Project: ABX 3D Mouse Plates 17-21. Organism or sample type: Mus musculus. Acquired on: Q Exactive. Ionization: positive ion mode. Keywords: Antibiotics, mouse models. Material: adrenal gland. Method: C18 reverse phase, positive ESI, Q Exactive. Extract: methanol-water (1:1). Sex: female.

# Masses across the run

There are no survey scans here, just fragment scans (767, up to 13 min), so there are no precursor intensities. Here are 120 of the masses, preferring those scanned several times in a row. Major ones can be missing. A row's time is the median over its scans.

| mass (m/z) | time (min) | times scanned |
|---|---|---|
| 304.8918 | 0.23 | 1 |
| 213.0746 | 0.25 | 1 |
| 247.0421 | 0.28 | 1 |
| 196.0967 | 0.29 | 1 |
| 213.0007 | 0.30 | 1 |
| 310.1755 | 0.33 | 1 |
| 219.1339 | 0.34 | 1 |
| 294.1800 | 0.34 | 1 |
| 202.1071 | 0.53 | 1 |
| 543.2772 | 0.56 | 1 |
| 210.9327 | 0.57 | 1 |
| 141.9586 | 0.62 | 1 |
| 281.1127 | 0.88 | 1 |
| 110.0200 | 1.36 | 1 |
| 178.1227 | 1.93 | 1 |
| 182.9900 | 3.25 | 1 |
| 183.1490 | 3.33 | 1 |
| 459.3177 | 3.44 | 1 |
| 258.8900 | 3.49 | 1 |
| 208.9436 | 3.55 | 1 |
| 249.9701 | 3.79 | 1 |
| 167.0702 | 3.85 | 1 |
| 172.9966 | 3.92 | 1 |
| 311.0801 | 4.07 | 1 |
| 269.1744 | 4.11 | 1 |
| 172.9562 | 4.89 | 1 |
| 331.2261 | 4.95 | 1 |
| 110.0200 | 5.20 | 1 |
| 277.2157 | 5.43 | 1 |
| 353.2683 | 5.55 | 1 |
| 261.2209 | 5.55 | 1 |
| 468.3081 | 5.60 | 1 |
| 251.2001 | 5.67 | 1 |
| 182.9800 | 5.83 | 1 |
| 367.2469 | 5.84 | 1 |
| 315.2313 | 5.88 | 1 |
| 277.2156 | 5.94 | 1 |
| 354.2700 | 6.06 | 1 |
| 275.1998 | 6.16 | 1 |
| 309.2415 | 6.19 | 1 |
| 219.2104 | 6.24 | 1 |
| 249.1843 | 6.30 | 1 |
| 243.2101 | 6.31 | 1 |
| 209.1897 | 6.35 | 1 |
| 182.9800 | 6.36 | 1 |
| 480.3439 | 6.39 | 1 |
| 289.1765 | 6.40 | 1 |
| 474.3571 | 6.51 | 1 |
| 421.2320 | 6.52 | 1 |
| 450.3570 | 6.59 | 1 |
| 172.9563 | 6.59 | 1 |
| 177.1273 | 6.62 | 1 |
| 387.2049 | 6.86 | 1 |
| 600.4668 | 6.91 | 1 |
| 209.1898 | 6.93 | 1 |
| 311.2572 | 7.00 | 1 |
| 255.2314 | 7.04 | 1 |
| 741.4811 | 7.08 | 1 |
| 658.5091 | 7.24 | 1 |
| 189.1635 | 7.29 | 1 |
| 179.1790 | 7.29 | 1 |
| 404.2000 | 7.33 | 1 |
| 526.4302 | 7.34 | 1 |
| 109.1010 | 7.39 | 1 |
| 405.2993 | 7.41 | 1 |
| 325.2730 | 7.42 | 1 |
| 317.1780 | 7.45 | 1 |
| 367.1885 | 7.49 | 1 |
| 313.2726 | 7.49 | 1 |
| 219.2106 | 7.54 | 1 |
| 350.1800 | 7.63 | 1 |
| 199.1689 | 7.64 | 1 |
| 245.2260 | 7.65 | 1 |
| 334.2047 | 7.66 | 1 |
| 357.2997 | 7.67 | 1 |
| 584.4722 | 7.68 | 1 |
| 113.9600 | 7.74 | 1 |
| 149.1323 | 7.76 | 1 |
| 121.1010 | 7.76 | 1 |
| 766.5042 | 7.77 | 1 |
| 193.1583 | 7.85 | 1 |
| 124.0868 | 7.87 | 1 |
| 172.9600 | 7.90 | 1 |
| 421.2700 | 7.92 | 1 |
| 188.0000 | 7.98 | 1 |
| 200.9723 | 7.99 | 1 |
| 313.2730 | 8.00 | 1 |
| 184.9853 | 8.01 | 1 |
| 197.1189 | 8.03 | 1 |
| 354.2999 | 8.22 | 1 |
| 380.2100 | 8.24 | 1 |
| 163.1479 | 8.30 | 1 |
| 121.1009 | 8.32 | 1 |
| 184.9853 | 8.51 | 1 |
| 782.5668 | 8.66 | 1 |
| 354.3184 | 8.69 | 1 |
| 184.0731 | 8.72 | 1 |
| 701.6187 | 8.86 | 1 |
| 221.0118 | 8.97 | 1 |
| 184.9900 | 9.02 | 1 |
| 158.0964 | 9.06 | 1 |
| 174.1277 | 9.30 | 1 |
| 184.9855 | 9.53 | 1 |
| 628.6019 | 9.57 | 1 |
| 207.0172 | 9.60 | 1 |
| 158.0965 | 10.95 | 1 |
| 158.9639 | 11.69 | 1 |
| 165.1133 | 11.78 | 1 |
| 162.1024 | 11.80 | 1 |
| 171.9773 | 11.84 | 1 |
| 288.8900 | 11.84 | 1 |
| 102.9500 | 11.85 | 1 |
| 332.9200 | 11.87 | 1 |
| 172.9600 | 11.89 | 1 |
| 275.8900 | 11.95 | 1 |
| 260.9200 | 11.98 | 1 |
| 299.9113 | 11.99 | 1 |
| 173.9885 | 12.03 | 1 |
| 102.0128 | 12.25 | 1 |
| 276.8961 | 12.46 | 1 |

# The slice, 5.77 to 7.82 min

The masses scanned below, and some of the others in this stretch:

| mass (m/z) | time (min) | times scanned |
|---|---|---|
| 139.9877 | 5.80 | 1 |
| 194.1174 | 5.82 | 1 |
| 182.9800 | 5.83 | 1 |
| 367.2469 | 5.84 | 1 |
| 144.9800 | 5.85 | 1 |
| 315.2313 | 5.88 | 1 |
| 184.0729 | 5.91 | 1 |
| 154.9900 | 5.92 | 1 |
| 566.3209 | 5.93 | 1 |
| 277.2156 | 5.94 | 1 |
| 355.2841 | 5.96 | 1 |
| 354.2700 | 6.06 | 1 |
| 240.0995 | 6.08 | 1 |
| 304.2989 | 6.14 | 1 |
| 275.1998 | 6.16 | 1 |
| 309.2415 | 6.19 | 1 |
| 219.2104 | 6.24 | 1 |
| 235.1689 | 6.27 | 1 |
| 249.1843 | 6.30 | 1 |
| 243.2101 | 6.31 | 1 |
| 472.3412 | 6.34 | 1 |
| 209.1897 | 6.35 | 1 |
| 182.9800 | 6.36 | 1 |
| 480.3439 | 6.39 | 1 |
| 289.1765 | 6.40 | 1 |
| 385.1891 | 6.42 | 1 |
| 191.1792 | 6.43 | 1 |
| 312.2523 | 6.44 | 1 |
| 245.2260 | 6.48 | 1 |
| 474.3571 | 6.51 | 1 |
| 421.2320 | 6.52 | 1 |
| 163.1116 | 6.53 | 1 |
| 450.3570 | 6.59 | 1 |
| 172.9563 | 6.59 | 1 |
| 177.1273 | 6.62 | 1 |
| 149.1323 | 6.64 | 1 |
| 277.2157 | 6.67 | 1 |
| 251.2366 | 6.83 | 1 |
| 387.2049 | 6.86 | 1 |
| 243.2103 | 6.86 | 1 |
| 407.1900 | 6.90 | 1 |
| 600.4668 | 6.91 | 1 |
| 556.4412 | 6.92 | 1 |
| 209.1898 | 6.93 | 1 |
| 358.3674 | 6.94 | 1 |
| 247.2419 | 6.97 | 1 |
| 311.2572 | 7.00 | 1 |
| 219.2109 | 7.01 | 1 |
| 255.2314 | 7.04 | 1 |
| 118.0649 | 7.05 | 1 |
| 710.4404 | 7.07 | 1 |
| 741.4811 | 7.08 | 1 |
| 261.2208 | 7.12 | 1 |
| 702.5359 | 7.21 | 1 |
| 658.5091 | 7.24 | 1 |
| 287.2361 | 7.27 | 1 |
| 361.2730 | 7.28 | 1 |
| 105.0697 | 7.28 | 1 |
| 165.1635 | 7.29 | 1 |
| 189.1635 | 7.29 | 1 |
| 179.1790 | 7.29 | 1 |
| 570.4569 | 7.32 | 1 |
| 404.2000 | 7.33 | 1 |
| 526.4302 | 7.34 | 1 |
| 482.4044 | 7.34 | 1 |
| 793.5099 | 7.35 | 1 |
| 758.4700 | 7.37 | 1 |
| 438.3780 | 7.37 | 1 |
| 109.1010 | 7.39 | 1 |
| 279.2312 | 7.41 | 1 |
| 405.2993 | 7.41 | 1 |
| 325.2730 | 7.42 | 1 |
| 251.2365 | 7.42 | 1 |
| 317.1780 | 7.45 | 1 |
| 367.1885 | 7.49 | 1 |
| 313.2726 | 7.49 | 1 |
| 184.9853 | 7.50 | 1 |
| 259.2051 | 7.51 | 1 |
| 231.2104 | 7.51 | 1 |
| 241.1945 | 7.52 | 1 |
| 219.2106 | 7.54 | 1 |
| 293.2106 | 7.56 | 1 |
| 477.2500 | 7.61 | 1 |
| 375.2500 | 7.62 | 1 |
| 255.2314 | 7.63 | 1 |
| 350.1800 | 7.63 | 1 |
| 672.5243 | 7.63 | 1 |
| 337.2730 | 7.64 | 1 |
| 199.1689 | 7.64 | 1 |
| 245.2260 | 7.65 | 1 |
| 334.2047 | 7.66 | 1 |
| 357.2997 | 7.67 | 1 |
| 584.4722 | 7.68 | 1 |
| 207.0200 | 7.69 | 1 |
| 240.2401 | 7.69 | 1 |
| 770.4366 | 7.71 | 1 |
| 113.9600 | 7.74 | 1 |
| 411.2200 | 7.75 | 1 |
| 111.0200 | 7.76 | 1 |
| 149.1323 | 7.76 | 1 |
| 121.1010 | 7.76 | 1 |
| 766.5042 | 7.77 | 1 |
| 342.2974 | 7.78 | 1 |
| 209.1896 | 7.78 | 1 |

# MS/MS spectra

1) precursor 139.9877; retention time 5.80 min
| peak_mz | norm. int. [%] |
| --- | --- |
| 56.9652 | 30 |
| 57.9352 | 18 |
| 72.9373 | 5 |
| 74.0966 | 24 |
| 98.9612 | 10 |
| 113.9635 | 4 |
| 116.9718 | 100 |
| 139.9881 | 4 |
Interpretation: Likely inorganic or metal-containing ion.

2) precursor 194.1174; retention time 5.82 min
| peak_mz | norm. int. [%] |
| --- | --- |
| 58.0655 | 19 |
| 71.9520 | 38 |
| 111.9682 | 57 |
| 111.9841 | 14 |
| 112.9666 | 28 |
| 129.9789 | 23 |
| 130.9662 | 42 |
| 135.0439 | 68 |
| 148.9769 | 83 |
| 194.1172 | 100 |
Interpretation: Composition C11H16NO2+; not identified further. Some main peaks are unassigned, so the spectrum may be mixed.

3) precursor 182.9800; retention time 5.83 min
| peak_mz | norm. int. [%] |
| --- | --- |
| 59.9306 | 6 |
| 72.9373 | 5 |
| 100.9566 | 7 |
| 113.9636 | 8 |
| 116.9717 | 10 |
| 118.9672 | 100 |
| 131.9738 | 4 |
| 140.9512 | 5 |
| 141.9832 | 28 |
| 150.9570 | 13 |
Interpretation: Likely inorganic or metal-containing ion.

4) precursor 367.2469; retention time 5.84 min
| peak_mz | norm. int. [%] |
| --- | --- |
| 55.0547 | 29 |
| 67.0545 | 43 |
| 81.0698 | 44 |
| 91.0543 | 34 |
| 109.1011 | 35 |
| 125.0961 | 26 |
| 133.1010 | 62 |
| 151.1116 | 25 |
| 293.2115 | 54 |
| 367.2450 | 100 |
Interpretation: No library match. Formula candidates: C21H35O5+, score 0.90. Under C21H35O5+: assigned ions: 293.2115 C18H29O3+, 151.1116 C10H15O+, 133.1010 C10H13+, 125.0961 C8H13O+, 109.1011 C8H13+, 91.0543 C7H7+, 81.0698 C6H9+, 67.0545 C5H7+, 55.0547 C4H7+.

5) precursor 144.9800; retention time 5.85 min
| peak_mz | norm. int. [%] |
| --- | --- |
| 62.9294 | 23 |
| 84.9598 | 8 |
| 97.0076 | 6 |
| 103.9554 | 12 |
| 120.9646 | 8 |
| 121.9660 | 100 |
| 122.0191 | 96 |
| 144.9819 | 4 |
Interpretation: Likely inorganic or metal-containing ion.

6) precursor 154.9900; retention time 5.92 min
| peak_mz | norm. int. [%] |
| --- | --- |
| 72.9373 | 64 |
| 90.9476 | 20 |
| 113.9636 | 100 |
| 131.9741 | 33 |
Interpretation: Likely inorganic or metal-containing ion.

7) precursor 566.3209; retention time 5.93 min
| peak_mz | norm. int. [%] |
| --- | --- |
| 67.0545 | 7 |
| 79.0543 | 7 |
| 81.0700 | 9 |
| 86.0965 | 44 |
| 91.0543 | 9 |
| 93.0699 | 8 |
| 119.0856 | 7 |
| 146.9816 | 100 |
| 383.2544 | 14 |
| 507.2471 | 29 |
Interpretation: Likely formula C28H50NO7P ([M+Na]+, ion C28H50NNaO7P+).
Annotated peaks: m/z 67.0545 C5H7+; m/z 79.0543 C6H7+; m/z 81.0700 C6H9+; m/z 86.0965 C5H12N+; m/z 91.0543 C7H7+; m/z 93.0699 C7H9+; m/z 119.0856 C9H11+; m/z 146.9816 C2H5NaO4P+; m/z 507.2471 C25H41NaO7P+

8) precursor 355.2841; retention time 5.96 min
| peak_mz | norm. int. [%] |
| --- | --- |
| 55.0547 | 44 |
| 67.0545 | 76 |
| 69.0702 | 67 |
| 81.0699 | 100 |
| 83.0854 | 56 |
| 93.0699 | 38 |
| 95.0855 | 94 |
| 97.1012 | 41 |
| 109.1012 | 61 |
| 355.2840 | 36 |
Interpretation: Likely formula C21H38O4 ([M+H]+, ion C21H39O4+).
Annotated peaks: m/z 55.0547 C4H7+; m/z 67.0545 C5H7+; m/z 69.0702 C5H9+; m/z 81.0699 C6H9+; m/z 83.0854 C6H11+; m/z 93.0699 C7H9+; m/z 95.0855 C7H11+; m/z 97.1012 C7H13+; m/z 109.1012 C8H13+; m/z 355.2840 C21H39O4+ precursor

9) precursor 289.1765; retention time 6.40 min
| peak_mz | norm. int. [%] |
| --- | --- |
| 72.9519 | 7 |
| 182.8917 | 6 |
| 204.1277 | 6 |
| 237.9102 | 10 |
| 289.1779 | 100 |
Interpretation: Composition C16H26NaO3+; not identified further. This ion alone may not settle the call.

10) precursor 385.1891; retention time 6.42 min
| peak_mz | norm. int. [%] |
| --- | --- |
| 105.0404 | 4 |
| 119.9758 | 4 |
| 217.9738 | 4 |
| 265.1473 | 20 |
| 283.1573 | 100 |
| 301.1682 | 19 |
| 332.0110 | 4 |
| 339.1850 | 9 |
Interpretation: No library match. Formula candidates: C16H35O6P2+, score 0.13.

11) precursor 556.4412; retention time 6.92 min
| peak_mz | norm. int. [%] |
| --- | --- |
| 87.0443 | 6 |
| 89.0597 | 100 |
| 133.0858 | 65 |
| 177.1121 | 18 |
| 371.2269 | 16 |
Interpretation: [M+NH4]+ of C28H58O9; probably Octaethylene glycol monododecyl ether, CCCCCCCCCCCCOCCOCCOCCOCCOCCOCCOCCOCCO or a near isomer.
Annotated peaks: m/z 87.0443 C4H7O2+; m/z 89.0597 C4H9O2+; m/z 133.0858 C6H13O3+; m/z 177.1121 C8H17O4+; m/z 371.2269 C16H35O9+

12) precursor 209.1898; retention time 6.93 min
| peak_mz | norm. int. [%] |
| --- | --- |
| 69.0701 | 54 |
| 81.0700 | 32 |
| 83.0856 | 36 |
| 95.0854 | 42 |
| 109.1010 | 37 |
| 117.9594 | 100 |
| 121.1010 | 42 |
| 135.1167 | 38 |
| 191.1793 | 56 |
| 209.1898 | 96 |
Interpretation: Composition C14H25O+; not identified further.
Annotated peaks: m/z 69.0701 C5H9+; m/z 81.0700 C6H9+; m/z 83.0856 C6H11+; m/z 95.0854 C7H11+; m/z 109.1010 C8H13+; m/z 121.1010 C9H13+; m/z 135.1167 C10H15+; m/z 191.1793 C14H23+; m/z 209.1898 C14H25O+ precursor

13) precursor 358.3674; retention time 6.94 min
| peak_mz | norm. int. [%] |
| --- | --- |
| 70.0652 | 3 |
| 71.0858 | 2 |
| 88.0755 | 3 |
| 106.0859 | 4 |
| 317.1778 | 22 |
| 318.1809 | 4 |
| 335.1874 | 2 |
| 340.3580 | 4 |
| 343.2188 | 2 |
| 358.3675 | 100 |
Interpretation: Likely formula C22H44O2 ([M+NH4]+, ion C22H48NO2+).

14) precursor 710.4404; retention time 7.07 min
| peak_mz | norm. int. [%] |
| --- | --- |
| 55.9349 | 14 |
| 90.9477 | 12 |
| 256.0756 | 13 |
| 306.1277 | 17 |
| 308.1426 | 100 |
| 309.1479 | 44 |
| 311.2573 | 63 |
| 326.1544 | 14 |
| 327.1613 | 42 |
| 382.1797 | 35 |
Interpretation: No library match. Formula candidates: C45H60NO6+, score 0.31.

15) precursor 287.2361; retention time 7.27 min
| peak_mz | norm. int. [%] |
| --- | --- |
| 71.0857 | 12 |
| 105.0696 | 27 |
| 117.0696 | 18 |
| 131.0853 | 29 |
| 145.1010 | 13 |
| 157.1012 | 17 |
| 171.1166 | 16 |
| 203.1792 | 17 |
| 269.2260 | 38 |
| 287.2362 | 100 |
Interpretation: Composition C20H31O+; not identified further.
Annotated peaks: m/z 71.0857 C5H11+; m/z 105.0696 C8H9+; m/z 117.0696 C9H9+; m/z 131.0853 C10H11+; m/z 145.1010 C11H13+; m/z 157.1012 C12H13+; m/z 171.1166 C13H15+; m/z 203.1792 C15H23+; m/z 269.2260 C20H29+; m/z 287.2362 C20H31O+ precursor

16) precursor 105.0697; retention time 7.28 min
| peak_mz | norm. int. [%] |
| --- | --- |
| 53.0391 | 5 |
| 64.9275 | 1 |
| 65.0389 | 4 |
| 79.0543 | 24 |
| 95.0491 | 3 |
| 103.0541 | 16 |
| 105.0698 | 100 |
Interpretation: Composition C8H9+; not identified further.
Annotated peaks: m/z 53.0391 C4H5+; m/z 65.0389 C5H5+; m/z 79.0543 C6H7+; m/z 105.0698 C8H9+ precursor

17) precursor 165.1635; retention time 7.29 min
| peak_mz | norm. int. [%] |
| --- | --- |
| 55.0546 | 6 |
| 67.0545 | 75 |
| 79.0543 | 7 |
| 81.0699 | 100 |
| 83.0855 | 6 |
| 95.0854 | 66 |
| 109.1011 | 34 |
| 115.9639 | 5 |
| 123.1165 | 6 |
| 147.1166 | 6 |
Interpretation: Composition C12H21+; not identified further.
Annotated peaks: m/z 55.0546 C4H7+; m/z 67.0545 C5H7+; m/z 79.0543 C6H7+; m/z 81.0699 C6H9+; m/z 83.0855 C6H11+; m/z 95.0854 C7H11+; m/z 109.1011 C8H13+; m/z 123.1165 C9H15+
Possible structures for C12H22O [M+H-H2O]+ (probability): 6% Geosmin, CC1CCCC2(C)CCCCC12O; 6% dodeca-3,5-dien-2-ol, CCCCCCC=CC=CC(C)O; 3% CCC=CC=CC(O)CCCCC (in silico); 85% other

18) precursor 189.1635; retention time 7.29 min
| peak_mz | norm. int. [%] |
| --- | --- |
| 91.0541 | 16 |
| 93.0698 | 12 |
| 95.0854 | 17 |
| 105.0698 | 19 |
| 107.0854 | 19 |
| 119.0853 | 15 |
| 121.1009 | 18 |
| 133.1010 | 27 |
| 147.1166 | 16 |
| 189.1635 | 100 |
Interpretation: Composition C14H21+; not identified further.
Annotated peaks: m/z 91.0541 C7H7+; m/z 93.0698 C7H9+; m/z 95.0854 C7H11+; m/z 105.0698 C8H9+; m/z 107.0854 C8H11+; m/z 119.0853 C9H11+; m/z 121.1009 C9H13+; m/z 133.1010 C10H13+; m/z 147.1166 C11H15+; m/z 189.1635 C14H21+ precursor

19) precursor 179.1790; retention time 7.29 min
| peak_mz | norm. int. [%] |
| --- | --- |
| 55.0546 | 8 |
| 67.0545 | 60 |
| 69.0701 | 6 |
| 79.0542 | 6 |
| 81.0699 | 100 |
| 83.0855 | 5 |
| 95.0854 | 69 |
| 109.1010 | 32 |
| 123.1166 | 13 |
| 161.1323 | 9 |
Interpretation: Composition C13H23+; not identified further.
Annotated peaks: m/z 55.0546 C4H7+; m/z 67.0545 C5H7+; m/z 69.0701 C5H9+; m/z 79.0542 C6H7+; m/z 81.0699 C6H9+; m/z 83.0855 C6H11+; m/z 95.0854 C7H11+; m/z 109.1010 C8H13+; m/z 123.1166 C9H15+

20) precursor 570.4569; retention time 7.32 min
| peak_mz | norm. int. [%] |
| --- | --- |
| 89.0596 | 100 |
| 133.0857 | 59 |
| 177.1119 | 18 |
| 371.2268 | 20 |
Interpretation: Likely formula C29H60O9 ([M+NH4]+, ion C29H64NO9+).
Annotated peaks: m/z 89.0596 C4H9O2+; m/z 133.0857 C6H13O3+; m/z 177.1119 C8H17O4+; m/z 371.2268 C16H35O9+
Possible structures for C29H60O9 [M+NH4]+ (probability): 26% CCCCCCCCCCCC(C)OCCOCCOCCOCCOCCOCCOCCOCCO; 14% CCCCCCCCCCCCCOCCOCCOCCOCCOCCOCCOCCOCCO; 4% CCCCCCCCCCC(CC)OCCOCCOCCOCCOCCOCCOCCOCCO (in silico); 3% CCCCCCC(CCCCCC)OCCOCCOCCOCCOCCOCCOCCOCCO (in silico); 53% other

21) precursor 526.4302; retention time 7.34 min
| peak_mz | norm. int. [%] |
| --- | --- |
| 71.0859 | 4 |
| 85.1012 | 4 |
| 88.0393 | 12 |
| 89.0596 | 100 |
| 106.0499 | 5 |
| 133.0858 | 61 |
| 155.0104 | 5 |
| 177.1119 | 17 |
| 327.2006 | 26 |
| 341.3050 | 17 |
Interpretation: Likely formula C27H56O8 ([M+NH4]+, ion C27H60NO8+).
Annotated peaks: m/z 327.2006 C14H31O8+
Possible structures for C27H56O8 [M+NH4]+ (probability): 19% CCCCCCCCCCCCCOCCOCCOCCOCCOCCOCCOCCO; 10% CCCCCCCCCCCC(C)OCCOCCOCCOCCOCCOCCOCCO (in silico); 71% other

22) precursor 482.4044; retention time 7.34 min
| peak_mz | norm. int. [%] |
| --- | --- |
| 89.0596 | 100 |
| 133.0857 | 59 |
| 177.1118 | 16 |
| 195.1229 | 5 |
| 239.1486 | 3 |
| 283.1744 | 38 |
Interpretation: Likely formula C25H52O7 ([M+NH4]+, ion C25H56NO7+). Class: Organooxygen compounds.
Annotated peaks: m/z 195.1229 C8H19O5+; m/z 283.1744 C12H27O7+
Possible structures for C25H52O7 [M+NH4]+ (probability): 28% CCCCCCCCCCCCCOCCOCCOCCOCCOCCOCCO; 6% CCCCCCCCCCCC(C)OCCOCCOCCOCCOCCOCCO (in silico); 66% other

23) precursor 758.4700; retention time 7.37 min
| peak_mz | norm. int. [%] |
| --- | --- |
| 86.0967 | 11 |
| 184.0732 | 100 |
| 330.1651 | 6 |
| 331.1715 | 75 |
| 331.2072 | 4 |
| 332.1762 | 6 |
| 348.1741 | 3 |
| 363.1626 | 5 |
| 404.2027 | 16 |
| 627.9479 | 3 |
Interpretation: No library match. Formula candidates: C43H65N3NaO7+, score 0.13. By mass alone: 86.0967 C5H12N+.

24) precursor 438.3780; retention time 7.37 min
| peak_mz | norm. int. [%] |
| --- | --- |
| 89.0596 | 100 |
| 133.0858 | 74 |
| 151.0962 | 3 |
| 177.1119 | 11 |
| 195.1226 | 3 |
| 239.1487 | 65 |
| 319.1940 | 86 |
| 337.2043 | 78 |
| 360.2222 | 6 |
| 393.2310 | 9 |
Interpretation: Likely formula C23H48O6 ([M+NH4]+, ion C23H52NO6+).
Annotated peaks: m/z 239.1487 C10H23O6+
Possible structures for C23H48O6 [M+NH4]+ (probability): 14% 2-[2-[2-[2-(2-tridecoxyethoxy)ethoxy]ethoxy]ethoxy]ethanol, CCCCCCCCCCCCCOCCOCCOCCOCCOCCO; 9% CCCCCCCCCCCC(C)OCCOCCOCCOCCOCCO (in silico); 3% CCCCCCCC(CCCCC)OCCOCCOCCOCCOCCO; 74% other

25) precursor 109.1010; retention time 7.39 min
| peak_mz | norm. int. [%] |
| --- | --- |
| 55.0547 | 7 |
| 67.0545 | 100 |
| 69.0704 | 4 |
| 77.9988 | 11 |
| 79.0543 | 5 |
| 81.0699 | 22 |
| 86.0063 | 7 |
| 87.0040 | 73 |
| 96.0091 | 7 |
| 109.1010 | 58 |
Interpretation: Composition C8H13+; not identified further.
Annotated peaks: m/z 55.0547 C4H7+; m/z 67.0545 C5H7+; m/z 79.0543 C6H7+; m/z 81.0699 C6H9+; m/z 109.1010 C8H13+ precursor

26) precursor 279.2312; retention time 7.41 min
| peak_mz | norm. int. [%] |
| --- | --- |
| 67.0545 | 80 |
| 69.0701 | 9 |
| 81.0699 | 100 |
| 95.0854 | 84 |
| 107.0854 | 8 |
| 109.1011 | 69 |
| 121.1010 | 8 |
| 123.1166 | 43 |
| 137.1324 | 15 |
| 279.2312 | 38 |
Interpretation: Composition C18H31O2+; not identified further.
Annotated peaks: m/z 67.0545 C5H7+; m/z 69.0701 C5H9+; m/z 81.0699 C6H9+; m/z 95.0854 C7H11+; m/z 107.0854 C8H11+; m/z 109.1011 C8H13+; m/z 121.1010 C9H13+; m/z 123.1166 C9H15+; m/z 137.1324 C10H17+; m/z 279.2312 C18H31O2+ precursor

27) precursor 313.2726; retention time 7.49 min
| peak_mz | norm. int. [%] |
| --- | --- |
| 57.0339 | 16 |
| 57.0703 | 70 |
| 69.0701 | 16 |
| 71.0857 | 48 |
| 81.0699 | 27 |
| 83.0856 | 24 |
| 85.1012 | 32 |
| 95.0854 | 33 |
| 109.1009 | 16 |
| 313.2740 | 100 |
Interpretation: Composition C19H37O3+; not identified further. Class: Glycerolipids.
Annotated peaks: m/z 57.0339 C3H5O+; m/z 57.0703 C4H9+; m/z 69.0701 C5H9+; m/z 71.0857 C5H11+; m/z 81.0699 C6H9+; m/z 83.0856 C6H11+; m/z 85.1012 C6H13+; m/z 95.0854 C7H11+; m/z 109.1009 C8H13+; m/z 313.2740 C19H37O3+ precursor

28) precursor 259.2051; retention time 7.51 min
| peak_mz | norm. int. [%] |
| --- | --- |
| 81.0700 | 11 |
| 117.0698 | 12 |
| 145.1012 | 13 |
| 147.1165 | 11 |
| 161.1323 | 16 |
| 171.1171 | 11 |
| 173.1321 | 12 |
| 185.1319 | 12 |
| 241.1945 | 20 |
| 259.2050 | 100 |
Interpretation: Composition C18H27O+; not identified further.
Annotated peaks: m/z 81.0700 C6H9+; m/z 117.0698 C9H9+; m/z 145.1012 C11H13+; m/z 147.1165 C11H15+; m/z 161.1323 C12H17+; m/z 171.1171 C13H15+; m/z 173.1321 C13H17+; m/z 185.1319 C14H17+; m/z 241.1945 C18H25+; m/z 259.2050 C18H27O+ precursor

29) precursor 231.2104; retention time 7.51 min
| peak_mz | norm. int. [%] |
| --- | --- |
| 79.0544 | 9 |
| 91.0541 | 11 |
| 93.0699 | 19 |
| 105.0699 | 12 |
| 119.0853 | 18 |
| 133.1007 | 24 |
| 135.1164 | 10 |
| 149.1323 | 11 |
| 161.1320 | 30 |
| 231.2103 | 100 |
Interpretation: Composition C17H27+; not identified further.
Annotated peaks: m/z 79.0544 C6H7+; m/z 91.0541 C7H7+; m/z 93.0699 C7H9+; m/z 105.0699 C8H9+; m/z 119.0853 C9H11+; m/z 133.1007 C10H13+; m/z 135.1164 C10H15+; m/z 149.1323 C11H17+; m/z 161.1320 C12H17+; m/z 231.2103 C17H27+ precursor

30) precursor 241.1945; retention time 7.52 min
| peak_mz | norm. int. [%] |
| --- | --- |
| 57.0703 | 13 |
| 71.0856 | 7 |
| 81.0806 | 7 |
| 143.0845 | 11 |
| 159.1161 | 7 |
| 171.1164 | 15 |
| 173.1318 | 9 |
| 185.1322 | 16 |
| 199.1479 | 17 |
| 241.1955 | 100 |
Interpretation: Composition C18H25+; not identified further.
Annotated peaks: m/z 57.0703 C4H9+; m/z 71.0856 C5H11+; m/z 143.0845 C11H11+; m/z 159.1161 C12H15+; m/z 171.1164 C13H15+; m/z 173.1318 C13H17+; m/z 185.1322 C14H17+; m/z 199.1479 C15H19+; m/z 241.1955 C18H25+ precursor
Possible structures (probability): 8% C=CC(C)(O)c1ccc2c(c1)C(C)(C)CCC2(C)C as [M+H-H2O]+; 4% CC1CC=CC23CC=CC4CCCC(C=CC12)C43 as [M+H]+; 3% CC(C)c1ccc2c(c1)CCC1C(O)CCCC21C as [M+H-H2O]+; 85% other

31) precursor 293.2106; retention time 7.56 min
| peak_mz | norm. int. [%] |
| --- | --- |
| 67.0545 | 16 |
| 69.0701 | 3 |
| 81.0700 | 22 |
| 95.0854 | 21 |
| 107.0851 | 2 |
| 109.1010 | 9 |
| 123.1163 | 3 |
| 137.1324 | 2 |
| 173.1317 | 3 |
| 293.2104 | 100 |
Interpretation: Composition C18H29O3+; not identified further.
Annotated peaks: m/z 67.0545 C5H7+; m/z 69.0701 C5H9+; m/z 81.0700 C6H9+; m/z 95.0854 C7H11+; m/z 107.0851 C8H11+; m/z 109.1010 C8H13+; m/z 123.1163 C9H15+; m/z 137.1324 C10H17+; m/z 173.1317 C13H17+; m/z 293.2104 C18H29O3+ precursor

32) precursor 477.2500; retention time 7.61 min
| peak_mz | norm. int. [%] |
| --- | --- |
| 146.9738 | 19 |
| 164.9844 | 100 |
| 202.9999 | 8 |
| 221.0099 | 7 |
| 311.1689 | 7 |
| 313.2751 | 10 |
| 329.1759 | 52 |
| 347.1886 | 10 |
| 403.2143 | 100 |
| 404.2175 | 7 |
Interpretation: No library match. Formula candidates: C25H38N2O5P+, score 0.31.

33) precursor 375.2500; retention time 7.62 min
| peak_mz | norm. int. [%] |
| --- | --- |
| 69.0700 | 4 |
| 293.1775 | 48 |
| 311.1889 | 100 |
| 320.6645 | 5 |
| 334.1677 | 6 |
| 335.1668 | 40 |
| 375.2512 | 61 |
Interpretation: Composition C21H36NaO4+; not identified further. This ion alone may not settle the call. Some main peaks are unassigned, so the spectrum may be mixed.

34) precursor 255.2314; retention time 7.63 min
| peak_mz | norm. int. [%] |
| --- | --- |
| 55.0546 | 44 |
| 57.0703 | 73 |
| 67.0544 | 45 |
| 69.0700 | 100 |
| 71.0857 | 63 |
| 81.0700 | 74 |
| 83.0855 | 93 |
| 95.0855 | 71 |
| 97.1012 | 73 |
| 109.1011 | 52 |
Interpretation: Composition C16H31O2+; not identified further.
Annotated peaks: m/z 55.0546 C4H7+; m/z 57.0703 C4H9+; m/z 67.0544 C5H7+; m/z 69.0700 C5H9+; m/z 71.0857 C5H11+; m/z 81.0700 C6H9+; m/z 83.0855 C6H11+; m/z 95.0855 C7H11+; m/z 97.1012 C7H13+; m/z 109.1011 C8H13+

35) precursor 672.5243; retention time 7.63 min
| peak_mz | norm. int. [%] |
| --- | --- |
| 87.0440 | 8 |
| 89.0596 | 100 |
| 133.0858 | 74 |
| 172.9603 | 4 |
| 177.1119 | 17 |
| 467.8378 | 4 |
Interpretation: Likely formula C34H70O11 ([M+NH4]+, ion C34H74NO11+).
Annotated peaks: m/z 87.0440 C4H7O2+; m/z 89.0596 C4H9O2+; m/z 133.0858 C6H13O3+; m/z 177.1119 C8H17O4+
Possible structures for C34H70O11 [M+NH4]+ (probability): 28% CCCCCCCCCCCCCCOCCOCCOCCOCCOCCOCCOCCOCCOCCOCCO; 5% CCCCCCCCCCCCC(C)OCCOCCOCCOCCOCCOCCOCCOCCOCCOCCO (in silico); 67% other

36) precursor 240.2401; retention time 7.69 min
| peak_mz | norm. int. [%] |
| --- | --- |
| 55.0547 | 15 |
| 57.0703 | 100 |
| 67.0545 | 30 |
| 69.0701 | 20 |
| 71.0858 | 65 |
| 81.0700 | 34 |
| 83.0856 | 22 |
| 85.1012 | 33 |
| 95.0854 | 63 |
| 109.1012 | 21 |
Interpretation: Likely formula C16H32O2 ([M+H-H2O]+, ion C16H31O+). What was isolated is the M+1 isotope of that ion.

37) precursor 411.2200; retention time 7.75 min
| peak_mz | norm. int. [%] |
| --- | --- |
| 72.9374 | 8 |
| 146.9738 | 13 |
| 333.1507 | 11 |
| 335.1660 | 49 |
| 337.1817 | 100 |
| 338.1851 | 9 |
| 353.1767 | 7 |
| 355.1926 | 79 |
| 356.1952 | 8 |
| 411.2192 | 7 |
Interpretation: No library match. Formula candidates: C22H35O5S+, score 0.20.

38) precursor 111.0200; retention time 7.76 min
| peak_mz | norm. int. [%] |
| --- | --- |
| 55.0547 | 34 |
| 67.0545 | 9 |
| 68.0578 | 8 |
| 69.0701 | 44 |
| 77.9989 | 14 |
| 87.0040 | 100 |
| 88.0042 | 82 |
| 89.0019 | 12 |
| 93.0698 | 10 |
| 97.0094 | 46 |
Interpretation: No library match. Formula: undetermined.

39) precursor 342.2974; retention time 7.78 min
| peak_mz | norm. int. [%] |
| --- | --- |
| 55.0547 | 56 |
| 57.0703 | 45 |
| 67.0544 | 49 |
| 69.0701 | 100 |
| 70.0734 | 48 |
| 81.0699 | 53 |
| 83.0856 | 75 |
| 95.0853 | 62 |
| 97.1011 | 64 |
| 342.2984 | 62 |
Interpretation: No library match. Formula: undetermined. By mass alone: 97.1011 C7H13+, 95.0853 C7H11+, 83.0856 C6H11+, 81.0699 C6H9+, 69.0701 C5H9+, 67.0544 C5H7+, 57.0703 C4H9+, 55.0547 C4H7+.

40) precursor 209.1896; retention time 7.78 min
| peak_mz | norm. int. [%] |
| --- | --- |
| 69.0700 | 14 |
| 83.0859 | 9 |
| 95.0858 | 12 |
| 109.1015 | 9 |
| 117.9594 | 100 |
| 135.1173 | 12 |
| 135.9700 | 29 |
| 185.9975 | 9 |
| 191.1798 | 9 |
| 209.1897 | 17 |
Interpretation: Composition C14H25O+; not identified further. Some main peaks are unassigned, so the spectrum may be mixed.

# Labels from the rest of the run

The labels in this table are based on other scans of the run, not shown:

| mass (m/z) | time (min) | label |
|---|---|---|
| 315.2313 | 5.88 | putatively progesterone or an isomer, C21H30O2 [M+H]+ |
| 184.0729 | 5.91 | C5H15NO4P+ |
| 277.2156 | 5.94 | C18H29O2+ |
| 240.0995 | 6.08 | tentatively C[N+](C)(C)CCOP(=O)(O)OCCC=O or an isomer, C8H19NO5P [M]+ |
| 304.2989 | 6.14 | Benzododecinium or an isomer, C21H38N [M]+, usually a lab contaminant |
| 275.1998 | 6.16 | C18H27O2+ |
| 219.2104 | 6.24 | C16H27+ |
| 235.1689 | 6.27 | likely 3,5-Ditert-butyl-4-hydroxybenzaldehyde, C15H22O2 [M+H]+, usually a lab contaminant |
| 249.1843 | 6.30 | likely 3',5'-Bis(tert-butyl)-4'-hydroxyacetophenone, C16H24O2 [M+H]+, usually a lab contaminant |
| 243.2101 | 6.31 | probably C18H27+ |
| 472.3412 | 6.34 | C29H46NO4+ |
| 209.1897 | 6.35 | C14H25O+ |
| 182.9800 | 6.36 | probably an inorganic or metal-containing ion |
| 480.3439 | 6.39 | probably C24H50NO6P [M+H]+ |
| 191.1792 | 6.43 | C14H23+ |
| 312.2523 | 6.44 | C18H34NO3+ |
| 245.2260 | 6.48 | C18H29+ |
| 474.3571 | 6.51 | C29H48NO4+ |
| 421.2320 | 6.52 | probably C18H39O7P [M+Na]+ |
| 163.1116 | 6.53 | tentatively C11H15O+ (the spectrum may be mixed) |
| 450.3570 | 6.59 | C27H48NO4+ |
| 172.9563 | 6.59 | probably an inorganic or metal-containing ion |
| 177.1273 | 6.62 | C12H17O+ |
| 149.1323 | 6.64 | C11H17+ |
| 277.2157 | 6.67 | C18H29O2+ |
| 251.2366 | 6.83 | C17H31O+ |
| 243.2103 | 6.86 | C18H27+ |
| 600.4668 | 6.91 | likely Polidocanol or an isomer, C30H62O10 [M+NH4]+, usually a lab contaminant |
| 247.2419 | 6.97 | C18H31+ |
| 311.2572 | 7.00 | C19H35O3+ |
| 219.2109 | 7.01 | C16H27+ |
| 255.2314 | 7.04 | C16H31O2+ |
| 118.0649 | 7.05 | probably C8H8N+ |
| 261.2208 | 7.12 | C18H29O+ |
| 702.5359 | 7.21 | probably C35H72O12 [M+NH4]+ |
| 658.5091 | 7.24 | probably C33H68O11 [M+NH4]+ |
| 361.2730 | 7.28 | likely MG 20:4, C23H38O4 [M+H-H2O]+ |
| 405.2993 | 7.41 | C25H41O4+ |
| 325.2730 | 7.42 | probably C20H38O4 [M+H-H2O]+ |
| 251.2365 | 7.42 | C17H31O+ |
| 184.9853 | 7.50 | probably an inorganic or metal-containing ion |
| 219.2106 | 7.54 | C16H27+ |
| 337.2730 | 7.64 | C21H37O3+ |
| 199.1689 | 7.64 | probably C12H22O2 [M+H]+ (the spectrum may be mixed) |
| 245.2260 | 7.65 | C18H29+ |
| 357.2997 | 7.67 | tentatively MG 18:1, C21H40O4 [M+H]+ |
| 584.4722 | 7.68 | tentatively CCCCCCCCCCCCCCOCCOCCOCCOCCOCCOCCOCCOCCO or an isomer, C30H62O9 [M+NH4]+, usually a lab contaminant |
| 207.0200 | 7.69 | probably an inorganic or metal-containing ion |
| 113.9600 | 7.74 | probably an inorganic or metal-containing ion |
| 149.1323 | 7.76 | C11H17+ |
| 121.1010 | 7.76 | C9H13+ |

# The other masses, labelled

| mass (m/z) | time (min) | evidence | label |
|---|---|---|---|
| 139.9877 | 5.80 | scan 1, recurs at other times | probably an inorganic or metal-containing ion (perhaps background, or a peak's tail) |
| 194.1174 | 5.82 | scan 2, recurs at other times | probably C11H16NO2+ (the spectrum may be mixed) (perhaps background, or a peak's tail) |
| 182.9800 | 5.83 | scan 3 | probably an inorganic or metal-containing ion |
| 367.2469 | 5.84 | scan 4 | unassigned |
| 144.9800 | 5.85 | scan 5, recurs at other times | probably an inorganic or metal-containing ion (perhaps background, or a peak's tail) |
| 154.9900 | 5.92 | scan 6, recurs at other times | probably an inorganic or metal-containing ion (perhaps background, or a peak's tail) |
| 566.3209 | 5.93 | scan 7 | probably C28H50NO7P [M+Na]+ |
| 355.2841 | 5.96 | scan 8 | probably C21H38O4 [M+H]+ |
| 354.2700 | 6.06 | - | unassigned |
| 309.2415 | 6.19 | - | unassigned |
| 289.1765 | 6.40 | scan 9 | probably C16H26NaO3+ |
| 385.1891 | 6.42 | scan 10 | unassigned |
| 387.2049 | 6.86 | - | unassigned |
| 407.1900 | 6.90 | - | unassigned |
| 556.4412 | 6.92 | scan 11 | likely Octaethylene glycol monododecyl ether or an isomer, C28H58O9 [M+NH4]+, usually a lab contaminant |
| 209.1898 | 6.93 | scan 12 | C14H25O+ |
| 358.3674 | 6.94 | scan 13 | probably C22H44O2 [M+NH4]+ |
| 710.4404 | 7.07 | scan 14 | unassigned |
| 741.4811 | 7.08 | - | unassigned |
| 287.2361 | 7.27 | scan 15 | C20H31O+ |
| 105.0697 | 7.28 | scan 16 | C8H9+ |
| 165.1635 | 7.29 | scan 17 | C12H21+ |
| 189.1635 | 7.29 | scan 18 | C14H21+ |
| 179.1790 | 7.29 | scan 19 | C13H23+ |
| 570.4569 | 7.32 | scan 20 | probably C29H60O9 [M+NH4]+ |
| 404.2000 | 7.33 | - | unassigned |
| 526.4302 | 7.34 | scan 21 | probably C27H56O8 [M+NH4]+ |
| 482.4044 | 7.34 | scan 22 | probably C25H52O7 [M+NH4]+ |
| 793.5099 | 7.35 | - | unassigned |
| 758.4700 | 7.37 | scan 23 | unassigned |
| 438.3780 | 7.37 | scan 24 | probably C23H48O6 [M+NH4]+ |
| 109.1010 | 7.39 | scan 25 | C8H13+ |
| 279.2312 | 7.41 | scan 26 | C18H31O2+ |
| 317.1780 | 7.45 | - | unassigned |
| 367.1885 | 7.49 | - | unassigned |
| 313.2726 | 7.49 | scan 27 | C19H37O3+ |
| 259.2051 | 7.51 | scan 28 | C18H27O+ |
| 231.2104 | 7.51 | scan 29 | C17H27+ |
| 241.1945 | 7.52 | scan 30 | C18H25+ |
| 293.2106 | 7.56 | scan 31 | C18H29O3+ |
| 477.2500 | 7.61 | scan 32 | unassigned |
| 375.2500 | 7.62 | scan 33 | probably C21H36NaO4+ (the spectrum may be mixed) |
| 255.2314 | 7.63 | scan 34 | C16H31O2+ |
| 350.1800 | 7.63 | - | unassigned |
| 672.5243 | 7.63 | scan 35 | probably C34H70O11 [M+NH4]+ |
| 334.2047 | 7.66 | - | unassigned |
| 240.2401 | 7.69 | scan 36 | perhaps an isotope peak of C16H31O+ |
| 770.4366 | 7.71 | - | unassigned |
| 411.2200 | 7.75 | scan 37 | unassigned |
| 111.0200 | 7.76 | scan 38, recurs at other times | unassigned (perhaps background, or a peak's tail) |
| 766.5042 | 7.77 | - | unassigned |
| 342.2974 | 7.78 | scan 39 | unassigned |
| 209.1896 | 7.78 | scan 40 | probably C14H25O+ (the spectrum may be mixed) |